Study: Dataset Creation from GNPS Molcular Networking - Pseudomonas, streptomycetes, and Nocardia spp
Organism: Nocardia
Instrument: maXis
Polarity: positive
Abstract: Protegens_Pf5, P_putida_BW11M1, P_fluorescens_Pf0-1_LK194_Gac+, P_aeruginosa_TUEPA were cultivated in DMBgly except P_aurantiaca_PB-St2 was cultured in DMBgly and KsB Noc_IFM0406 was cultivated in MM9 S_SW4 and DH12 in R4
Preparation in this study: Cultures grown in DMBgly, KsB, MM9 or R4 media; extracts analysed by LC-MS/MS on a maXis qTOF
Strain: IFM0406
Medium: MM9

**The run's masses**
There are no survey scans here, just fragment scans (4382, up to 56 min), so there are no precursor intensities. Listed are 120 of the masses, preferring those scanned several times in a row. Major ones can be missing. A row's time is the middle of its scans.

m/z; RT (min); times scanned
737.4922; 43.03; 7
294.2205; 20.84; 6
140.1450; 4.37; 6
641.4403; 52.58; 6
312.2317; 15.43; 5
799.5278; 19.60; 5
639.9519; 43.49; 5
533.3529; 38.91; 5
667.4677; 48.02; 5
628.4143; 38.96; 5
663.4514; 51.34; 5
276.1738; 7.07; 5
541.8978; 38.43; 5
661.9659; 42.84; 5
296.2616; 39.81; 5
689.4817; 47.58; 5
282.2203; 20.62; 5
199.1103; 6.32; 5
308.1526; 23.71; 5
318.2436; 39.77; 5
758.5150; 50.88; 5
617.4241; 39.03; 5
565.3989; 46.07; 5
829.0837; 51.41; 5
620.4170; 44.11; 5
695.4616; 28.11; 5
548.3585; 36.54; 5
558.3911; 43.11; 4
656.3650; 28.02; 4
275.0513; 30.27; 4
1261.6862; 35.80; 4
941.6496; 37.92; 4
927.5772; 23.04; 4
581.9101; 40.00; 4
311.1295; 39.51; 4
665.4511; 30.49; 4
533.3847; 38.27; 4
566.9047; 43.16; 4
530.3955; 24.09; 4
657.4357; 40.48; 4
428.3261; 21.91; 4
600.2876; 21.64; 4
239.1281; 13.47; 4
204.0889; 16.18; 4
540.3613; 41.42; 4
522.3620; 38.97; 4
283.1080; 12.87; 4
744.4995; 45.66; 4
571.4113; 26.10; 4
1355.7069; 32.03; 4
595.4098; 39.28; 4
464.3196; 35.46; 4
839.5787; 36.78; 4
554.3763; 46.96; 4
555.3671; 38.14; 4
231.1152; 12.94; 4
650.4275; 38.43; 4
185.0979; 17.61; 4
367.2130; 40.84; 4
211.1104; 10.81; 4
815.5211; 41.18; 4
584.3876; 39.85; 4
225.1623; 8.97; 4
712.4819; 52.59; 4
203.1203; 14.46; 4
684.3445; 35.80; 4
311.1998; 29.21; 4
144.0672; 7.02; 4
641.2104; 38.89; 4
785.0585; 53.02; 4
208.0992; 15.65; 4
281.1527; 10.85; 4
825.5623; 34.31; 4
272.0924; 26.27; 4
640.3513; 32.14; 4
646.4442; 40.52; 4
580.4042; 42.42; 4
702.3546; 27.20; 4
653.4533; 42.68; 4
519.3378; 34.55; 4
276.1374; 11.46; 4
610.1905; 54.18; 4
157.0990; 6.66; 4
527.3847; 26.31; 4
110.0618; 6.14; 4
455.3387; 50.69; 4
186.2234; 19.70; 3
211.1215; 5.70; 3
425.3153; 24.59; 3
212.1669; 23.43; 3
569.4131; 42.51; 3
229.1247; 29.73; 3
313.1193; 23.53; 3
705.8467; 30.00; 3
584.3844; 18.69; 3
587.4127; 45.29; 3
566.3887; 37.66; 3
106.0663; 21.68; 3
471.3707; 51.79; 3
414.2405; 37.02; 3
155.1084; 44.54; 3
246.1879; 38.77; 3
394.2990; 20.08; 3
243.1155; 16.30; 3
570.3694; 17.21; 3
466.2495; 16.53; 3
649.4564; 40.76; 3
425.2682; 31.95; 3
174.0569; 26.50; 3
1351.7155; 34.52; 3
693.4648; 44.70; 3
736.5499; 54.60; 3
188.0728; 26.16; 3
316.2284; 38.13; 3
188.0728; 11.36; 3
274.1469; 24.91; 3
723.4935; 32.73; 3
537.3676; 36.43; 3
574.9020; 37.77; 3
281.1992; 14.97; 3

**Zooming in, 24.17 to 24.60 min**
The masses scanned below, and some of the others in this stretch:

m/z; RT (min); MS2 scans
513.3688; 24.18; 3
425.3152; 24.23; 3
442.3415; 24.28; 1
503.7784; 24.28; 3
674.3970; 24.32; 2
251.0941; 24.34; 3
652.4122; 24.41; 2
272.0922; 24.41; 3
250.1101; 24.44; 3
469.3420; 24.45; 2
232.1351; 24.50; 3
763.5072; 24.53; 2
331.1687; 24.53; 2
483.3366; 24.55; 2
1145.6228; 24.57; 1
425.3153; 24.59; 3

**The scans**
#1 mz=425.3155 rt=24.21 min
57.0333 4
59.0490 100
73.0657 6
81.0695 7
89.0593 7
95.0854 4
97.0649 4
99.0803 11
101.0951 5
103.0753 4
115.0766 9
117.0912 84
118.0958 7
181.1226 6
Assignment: [M+H]+ of C21H44O8, probably PPG (7), CC(O)COC(C)COC(C)COC(C)COC(C)COC(C)COC(C)CO. Confidence 0.86.
Candidates for C21H44O8 [M+H]+, with the chance of each:
- PPG (7), CC(O)COC(C)COC(C)COC(C)COC(C)COC(C)COC(C)CO 0.86
- none of these 0.14
Annotated peaks:
- m/z 57.0333 C3H5O+
- m/z 59.0490 C3H7O+
- m/z 73.0657 C4H9O+
- m/z 81.0695 C6H9+
- m/z 89.0593 C4H9O2+
- m/z 95.0854 C7H11+
- m/z 97.0649 C6H9O+
- m/z 99.0803 C6H11O+
- m/z 101.0951 C6H13O+
- m/z 103.0753 C5H11O2+
- m/z 117.0912 C6H13O2+
- m/z 181.1226 C11H17O2+

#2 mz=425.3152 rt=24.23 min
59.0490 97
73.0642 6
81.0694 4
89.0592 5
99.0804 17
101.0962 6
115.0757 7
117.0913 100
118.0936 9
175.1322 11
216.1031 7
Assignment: [M+H]+ of C21H44O8, probably PPG (7), CC(O)COC(C)COC(C)COC(C)COC(C)COC(C)COC(C)CO. Confidence 0.87.
Candidates for C21H44O8 [M+H]+, with the chance of each:
- PPG (7), CC(O)COC(C)COC(C)COC(C)COC(C)COC(C)COC(C)CO 0.87
- none of these 0.13
Annotated peaks:
- m/z 59.0490 C3H7O+
- m/z 73.0642 C4H9O+
- m/z 81.0694 C6H9+
- m/z 89.0592 C4H9O2+
- m/z 99.0804 C6H11O+
- m/z 101.0962 C6H13O+
- m/z 115.0757 C6H11O2+
- m/z 117.0913 C6H13O2+
- m/z 175.1322 C9H19O3+

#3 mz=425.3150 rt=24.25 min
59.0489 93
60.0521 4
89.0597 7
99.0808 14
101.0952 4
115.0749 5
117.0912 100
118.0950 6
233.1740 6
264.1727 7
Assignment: [M+H]+ of C21H44O8. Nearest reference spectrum PPG (7), CC(O)COC(C)COC(C)COC(C)COC(C)COC(C)COC(C)CO; the fit is partial, so an isomer is as likely.
Annotated peaks:
- m/z 59.0489 C3H7O+
- m/z 89.0597 C4H9O2+
- m/z 99.0808 C6H11O+
- m/z 115.0749 C6H11O2+
- m/z 117.0912 C6H13O2+
- m/z 233.1740 C12H25O4+

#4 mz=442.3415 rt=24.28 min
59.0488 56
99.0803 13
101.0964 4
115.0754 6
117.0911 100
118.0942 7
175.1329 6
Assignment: Comes out with scan 1, and the two masses fit one molecule, C21H44O8, as [M+H]+ there and [M+NH4]+ here. [M+NH4]+ of C21H44O8, probably PPG (7), CC(O)COC(C)COC(C)COC(C)COC(C)COC(C)COC(C)CO. Confidence 0.84. Likely class: Organooxygen compounds.
Candidates for C21H44O8 [M+NH4]+, with the chance of each:
- PPG (7), CC(O)COC(C)COC(C)COC(C)COC(C)COC(C)COC(C)CO 0.84
- CC(O)COCC(C)OCC(C)OCC(C)OCC(C)OCC(C)OCC(C)O 0.03
- none of these 0.13
Annotated peaks:
- m/z 59.0488 C3H7O+
- m/z 99.0803 C6H11O+
- m/z 101.0964 C6H13O+
- m/z 115.0754 C6H11O2+
- m/z 117.0911 C6H13O2+
- m/z 175.1329 C9H19O3+

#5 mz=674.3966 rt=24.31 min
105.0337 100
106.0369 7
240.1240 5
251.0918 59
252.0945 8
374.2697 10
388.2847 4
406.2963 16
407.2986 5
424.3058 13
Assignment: Ion formula probably C37H56NO10+. Confidence 0.59.
Annotated peaks:
- m/z 105.0337 C7H5O+
- m/z 240.1240 C12H18NO4+
- m/z 251.0918 C13H15O5+
- m/z 374.2697 C23H36NO3+
- m/z 388.2847 C24H38NO3+
- m/z 406.2963 C24H40NO4+
- m/z 424.3058 C24H42NO5+

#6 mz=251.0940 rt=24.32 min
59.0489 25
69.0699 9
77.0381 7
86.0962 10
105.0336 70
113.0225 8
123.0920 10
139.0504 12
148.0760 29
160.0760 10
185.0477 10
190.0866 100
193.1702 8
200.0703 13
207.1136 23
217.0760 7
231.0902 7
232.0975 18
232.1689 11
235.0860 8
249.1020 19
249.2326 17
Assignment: Precursor loses C6H10O4 to 105.0336. Small ions: 123.0920 C7H11N2+, 86.0962 C5H12N+, 77.0381 C6H5+, 69.0699 C5H9+, 59.0489 C3H7O+.

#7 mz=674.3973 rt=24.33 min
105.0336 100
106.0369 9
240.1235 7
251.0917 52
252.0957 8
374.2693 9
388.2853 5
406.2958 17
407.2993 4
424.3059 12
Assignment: Ion formula probably C37H56NO10+. Confidence 0.59.
Annotated peaks:
- m/z 105.0336 C7H5O+
- m/z 240.1235 C12H18NO4+
- m/z 251.0917 C13H15O5+
- m/z 374.2693 C23H36NO3+
- m/z 388.2853 C24H38NO3+
- m/z 406.2958 C24H40NO4+
- m/z 424.3059 C24H42NO5+

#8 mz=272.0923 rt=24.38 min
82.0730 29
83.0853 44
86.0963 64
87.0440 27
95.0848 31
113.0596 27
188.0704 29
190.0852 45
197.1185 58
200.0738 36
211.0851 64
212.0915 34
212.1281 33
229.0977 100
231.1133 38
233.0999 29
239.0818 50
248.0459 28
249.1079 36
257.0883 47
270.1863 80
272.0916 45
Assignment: Ion formula C13H15NNaO4+; adduct and structure open. Another ion of the same compound would help confirm this. Much of the strong signal is not assigned to this ion.

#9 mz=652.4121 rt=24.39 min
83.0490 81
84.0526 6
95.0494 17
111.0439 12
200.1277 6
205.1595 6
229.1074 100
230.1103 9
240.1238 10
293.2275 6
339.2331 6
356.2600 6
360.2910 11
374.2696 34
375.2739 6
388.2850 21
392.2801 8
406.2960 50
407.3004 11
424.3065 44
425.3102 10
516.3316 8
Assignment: Ranked ion formulas (unconfirmed): C35H58NO10+ 0.19.

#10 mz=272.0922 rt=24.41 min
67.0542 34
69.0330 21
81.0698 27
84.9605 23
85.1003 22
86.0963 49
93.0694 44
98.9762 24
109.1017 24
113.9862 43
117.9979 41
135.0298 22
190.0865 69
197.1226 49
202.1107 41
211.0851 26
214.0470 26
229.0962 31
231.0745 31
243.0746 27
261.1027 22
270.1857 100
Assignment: Ion formula C13H15NNaO4+; adduct and structure open. Another ion of the same compound would help confirm this. Much of the strong signal is not assigned to this ion.

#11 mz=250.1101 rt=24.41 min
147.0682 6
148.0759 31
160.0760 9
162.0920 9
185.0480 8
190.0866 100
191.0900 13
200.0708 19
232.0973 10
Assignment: Ion C13H16NO4+, likely [M+H]+ of C13H15NO4; structure open. Confidence 0.99. Likely class: Indoles and derivatives.
Candidates for C13H15NO4 [M+H]+, with the chance of each:
- COC(=O)C(O)Cc1c[nH]c2ccc(OC)cc12 (in silico) 0.09
- methyl 2-hydroxy-3-(4-methoxy-1H-indol-3-yl)propanoate, COC(=O)C(O)Cc1c[nH]c2cccc(OC)c12 0.08
- none of these 0.83
Annotated peaks:
- m/z 148.0759 C9H10NO+
- m/z 160.0760 C10H10NO+ loss of C3H6O3
- m/z 162.0920 C10H12NO+ loss of C3H4O3
- m/z 190.0866 C11H12NO2+ loss of C2H4O2
- m/z 200.0708 C12H10NO2+
- m/z 232.0973 C13H14NO3+ loss of H2O

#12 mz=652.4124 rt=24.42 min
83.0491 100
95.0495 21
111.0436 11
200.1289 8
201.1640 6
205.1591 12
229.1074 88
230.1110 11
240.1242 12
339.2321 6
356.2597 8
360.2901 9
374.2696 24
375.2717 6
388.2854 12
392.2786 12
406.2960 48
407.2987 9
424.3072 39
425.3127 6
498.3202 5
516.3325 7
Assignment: Ranked ion formulas (unconfirmed): C35H58NO10+ 0.24.

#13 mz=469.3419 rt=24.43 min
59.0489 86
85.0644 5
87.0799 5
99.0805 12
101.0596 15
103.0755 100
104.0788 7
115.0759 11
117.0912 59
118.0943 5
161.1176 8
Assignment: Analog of PPG (8) (CC(O)COC(C)COC(C)COC(C)COC(C)COC(C)COC(C)COC(C)CO); mass difference -14.0157, -CH2. 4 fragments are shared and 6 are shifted. So [M+H]+ of C23H48O9. The link is tentative.
Annotated peaks:
- m/z 59.0489 C3H7O+
- m/z 85.0644 C5H9O+
- m/z 87.0799 C5H11O+
- m/z 99.0805 C6H11O+
- m/z 101.0596 C5H9O2+
- m/z 103.0755 C5H11O2+
- m/z 115.0759 C6H11O2+
- m/z 117.0912 C6H13O2+
- m/z 161.1176 C8H17O3+

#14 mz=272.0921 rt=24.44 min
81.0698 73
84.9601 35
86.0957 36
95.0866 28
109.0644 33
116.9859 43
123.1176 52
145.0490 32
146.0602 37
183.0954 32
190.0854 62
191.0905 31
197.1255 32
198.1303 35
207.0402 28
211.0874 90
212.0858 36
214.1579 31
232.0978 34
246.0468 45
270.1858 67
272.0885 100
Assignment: Elutes with scan 11, and the two masses fit one molecule, C13H15NO4, as [M+H]+ there and [M+Na]+ here. So this ion is probably C13H15NNaO4+.

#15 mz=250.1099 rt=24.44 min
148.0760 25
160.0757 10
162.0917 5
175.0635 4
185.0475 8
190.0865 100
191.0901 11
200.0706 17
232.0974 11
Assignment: Ion C13H16NO4+, likely [M+H]+ of C13H15NO4; structure open. Confidence 0.99. Likely class: Indoles and derivatives.
Candidates for C13H15NO4 [M+H]+, with the chance of each:
- COC(=O)C(O)Cc1c[nH]c2ccc(OC)cc12 (in silico) 0.09
- methyl 2-hydroxy-3-(4-methoxy-1H-indol-3-yl)propanoate, COC(=O)C(O)Cc1c[nH]c2cccc(OC)c12 0.08
- none of these 0.83
Annotated peaks:
- m/z 148.0760 C9H10NO+
- m/z 160.0757 C10H10NO+ loss of C3H6O3
- m/z 162.0917 C10H12NO+ loss of C3H4O3
- m/z 190.0865 C11H12NO2+ loss of C2H4O2
- m/z 200.0706 C12H10NO2+
- m/z 232.0974 C13H14NO3+ loss of H2O

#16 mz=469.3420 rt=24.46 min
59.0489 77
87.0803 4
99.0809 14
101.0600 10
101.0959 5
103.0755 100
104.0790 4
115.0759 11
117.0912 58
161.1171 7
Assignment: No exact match. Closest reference: PPG (8), CC(O)COC(C)COC(C)COC(C)COC(C)COC(C)COC(C)COC(C)CO ([M+H]+ 483.3528), shifted by -14.0157 (-CH2). 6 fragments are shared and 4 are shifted. That gives C23H48O9 ([M+H]+). The link is tentative.
Annotated peaks:
- m/z 59.0489 C3H7O+
- m/z 87.0803 C5H11O+
- m/z 99.0809 C6H11O+
- m/z 101.0600 C5H9O2+
- m/z 101.0959 C6H13O+
- m/z 103.0755 C5H11O2+
- m/z 115.0759 C6H11O2+
- m/z 117.0912 C6H13O2+
- m/z 161.1171 C8H17O3+

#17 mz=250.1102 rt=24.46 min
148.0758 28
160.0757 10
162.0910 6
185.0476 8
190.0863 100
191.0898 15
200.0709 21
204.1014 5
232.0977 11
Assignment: Ion C13H16NO4+, likely [M+H]+ of C13H15NO4; structure open. Confidence 0.99.
Candidates for C13H15NO4 [M+H]+, with the chance of each:
- COC(=O)C(O)Cc1c[nH]c2ccc(OC)cc12 (in silico) 0.09
- methyl 2-hydroxy-3-(4-methoxy-1H-indol-3-yl)propanoate, COC(=O)C(O)Cc1c[nH]c2cccc(OC)c12 0.08
- none of these 0.83
Annotated peaks:
- m/z 148.0758 C9H10NO+
- m/z 160.0757 C10H10NO+ loss of C3H6O3
- m/z 162.0910 C10H12NO+ loss of C3H4O3
- m/z 190.0863 C11H12NO2+ loss of C2H4O2
- m/z 200.0709 C12H10NO2+
- m/z 204.1014 C12H14NO2+ loss of CH2O2
- m/z 232.0977 C13H14NO3+ loss of H2O

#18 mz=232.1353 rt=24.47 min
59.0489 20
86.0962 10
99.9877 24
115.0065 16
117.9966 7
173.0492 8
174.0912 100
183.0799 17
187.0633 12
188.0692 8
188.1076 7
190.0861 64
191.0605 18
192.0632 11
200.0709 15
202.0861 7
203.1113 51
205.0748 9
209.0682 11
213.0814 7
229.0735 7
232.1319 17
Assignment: Ion formula probably C14H18NO2+. Confidence 0.72.
Annotated peaks:
- m/z 59.0489 C3H7O+
- m/z 86.0962 C5H12N+
- m/z 174.0912 C11H12NO+ loss of C3H6O
- m/z 183.0799 C13H11O+
- m/z 188.1076 C12H14NO+ loss of C2H4O
- m/z 190.0861 C11H12NO2+ loss of C3H6
- m/z 202.0861 C12H12NO2+ loss of C2H6
- m/z 232.1319 precursor

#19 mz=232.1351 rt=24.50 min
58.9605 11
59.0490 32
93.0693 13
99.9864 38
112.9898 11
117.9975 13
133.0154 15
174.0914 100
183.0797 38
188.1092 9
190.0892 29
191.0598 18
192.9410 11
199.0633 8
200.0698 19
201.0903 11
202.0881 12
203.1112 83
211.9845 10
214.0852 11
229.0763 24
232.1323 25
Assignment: Ion formula probably C14H18NO2+.

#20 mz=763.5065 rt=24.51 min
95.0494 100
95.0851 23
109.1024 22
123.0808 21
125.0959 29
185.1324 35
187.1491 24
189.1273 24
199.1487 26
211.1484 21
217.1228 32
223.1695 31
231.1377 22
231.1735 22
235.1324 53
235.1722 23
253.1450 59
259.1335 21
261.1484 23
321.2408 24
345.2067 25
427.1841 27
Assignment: Small ions: 95.0851 C7H11+.

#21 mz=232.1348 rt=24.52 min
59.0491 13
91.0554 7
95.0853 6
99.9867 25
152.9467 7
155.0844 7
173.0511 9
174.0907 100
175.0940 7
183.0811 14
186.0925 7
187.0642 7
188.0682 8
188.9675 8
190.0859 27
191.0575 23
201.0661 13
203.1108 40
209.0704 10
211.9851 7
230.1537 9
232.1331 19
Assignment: Ion C14H18NO2+, likely [M+H]+ of C14H17NO2; structure open. Confidence 0.84.
Annotated peaks:
- m/z 59.0491 C3H7O+
- m/z 91.0554 C7H7+
- m/z 95.0853 C7H11+
- m/z 155.0844 C12H11+ loss of C2H7NO2
- m/z 174.0907 C11H12NO+ loss of C3H6O
- m/z 183.0811 C13H11O+
- m/z 186.0925 C12H12NO+ loss of C2H6O
- m/z 190.0859 C11H12NO2+ loss of C3H6
- m/z 232.1331 precursor

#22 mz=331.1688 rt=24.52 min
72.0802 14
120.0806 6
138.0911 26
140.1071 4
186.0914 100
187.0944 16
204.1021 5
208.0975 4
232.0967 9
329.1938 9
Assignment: Ion formula C18H23N2O4+; adduct and structure open. Confidence 1.00. Likely class: Carboxylic acids and derivatives.
Annotated peaks:
- m/z 72.0802 C4H10N+
- m/z 120.0806 C8H10N+
- m/z 138.0911 C8H12NO+
- m/z 140.1071 C8H14NO+
- m/z 186.0914 C12H12NO+
- m/z 204.1021 C12H14NO2+
- m/z 208.0975 C11H14NO3+
- m/z 232.0967 C13H14NO3+ loss of C5H9NO

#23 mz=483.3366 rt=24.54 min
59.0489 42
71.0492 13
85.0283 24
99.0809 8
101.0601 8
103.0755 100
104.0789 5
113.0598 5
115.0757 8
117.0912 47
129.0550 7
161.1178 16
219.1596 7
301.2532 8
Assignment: Ranked ion formulas (unconfirmed): C27H47O7+ 0.60. Top candidate: [M+H]+ of C27H46O7. Under C27H47O7+: fragments: 301.2532 C21H33O+, 219.1596 C11H23O4+, 161.1178 C8H17O3+, 129.0550 C6H9O3+, 117.0912 C6H13O2+, 115.0757 C6H11O2+, 113.0598 C6H9O2+, 103.0755 C5H11O2+, 101.0601 C5H9O2+, 99.0809 C6H11O+, 85.0283 C4H5O2+, 71.0492 C4H7O+, 59.0489 C3H7O+.

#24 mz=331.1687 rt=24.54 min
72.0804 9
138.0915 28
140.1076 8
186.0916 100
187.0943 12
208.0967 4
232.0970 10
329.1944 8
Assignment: Ion formula C18H23N2O4+; adduct and structure open. Confidence 1.00. Likely class: Carboxylic acids and derivatives.
Annotated peaks:
- m/z 72.0804 C4H10N+
- m/z 138.0915 C8H12NO+
- m/z 140.1076 C8H14NO+
- m/z 186.0916 C12H12NO+
- m/z 208.0967 C11H14NO3+
- m/z 232.0970 C13H14NO3+ loss of C5H9NO

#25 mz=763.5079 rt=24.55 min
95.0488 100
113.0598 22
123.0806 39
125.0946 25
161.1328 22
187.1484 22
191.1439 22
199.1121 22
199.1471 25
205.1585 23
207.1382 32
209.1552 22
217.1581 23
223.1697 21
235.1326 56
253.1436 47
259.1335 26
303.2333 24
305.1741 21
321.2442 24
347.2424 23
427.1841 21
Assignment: Small ions: 161.1328 C12H17+.

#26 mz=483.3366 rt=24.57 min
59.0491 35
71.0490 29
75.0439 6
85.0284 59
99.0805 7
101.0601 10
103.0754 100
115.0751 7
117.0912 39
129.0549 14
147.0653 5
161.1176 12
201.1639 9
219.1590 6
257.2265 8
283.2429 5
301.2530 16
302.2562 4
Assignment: Ranked ion formulas (unconfirmed): C27H47O7+ 0.60. Top candidate: [M+H]+ of C27H46O7. Under C27H47O7+: assigned ions: 301.2530 C21H33O+, 257.2265 C19H29+, 219.1590 C11H23O4+, 201.1639 C15H21+, 161.1176 C8H17O3+, 147.0653 C6H11O4+, 129.0549 C6H9O3+, 117.0912 C6H13O2+, 115.0751 C6H11O2+, 103.0754 C5H11O2+, 101.0601 C5H9O2+, 99.0805 C6H11O+, 85.0284 C4H5O2+, 75.0439 C3H7O2+, 71.0490 C4H7O+, 59.0491 C3H7O+.

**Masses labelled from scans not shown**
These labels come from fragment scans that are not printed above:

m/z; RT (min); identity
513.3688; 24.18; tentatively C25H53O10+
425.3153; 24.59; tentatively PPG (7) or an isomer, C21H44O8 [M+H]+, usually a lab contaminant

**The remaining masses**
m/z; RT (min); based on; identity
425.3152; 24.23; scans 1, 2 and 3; likely PPG (7), C21H44O8 [M+H]+, usually a lab contaminant
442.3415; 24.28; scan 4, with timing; probably [M+NH4]+ of the molecule that gives 425.3152 (likely PPG (7)), usually a lab contaminant
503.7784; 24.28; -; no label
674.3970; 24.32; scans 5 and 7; tentatively C37H56NO10+
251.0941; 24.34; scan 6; no label
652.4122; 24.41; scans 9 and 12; no label
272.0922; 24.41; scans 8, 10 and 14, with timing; probably [M+Na]+ of the molecule that gives 250.1101 (C13H15NO4)
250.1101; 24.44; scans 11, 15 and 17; probably C13H15NO4 [M+H]+
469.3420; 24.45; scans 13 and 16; probably C23H48O9 [M+H]+
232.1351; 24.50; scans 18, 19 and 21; probably C14H17NO2 [M+H]+
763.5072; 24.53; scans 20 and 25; no label
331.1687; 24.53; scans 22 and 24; C18H23N2O4+
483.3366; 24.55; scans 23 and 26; no label
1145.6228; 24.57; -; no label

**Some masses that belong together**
- At 24.23 min, 2 masses probably come from one molecule, likely PPG (7) (C21H44O8), usually a lab contaminant: 425.3152 [M+H]+ and 442.3415 [M+NH4]+.
- At 24.44 min, 2 masses probably come from one molecule, C13H15NO4: 250.1101 [M+H]+ and 272.0922 [M+Na]+.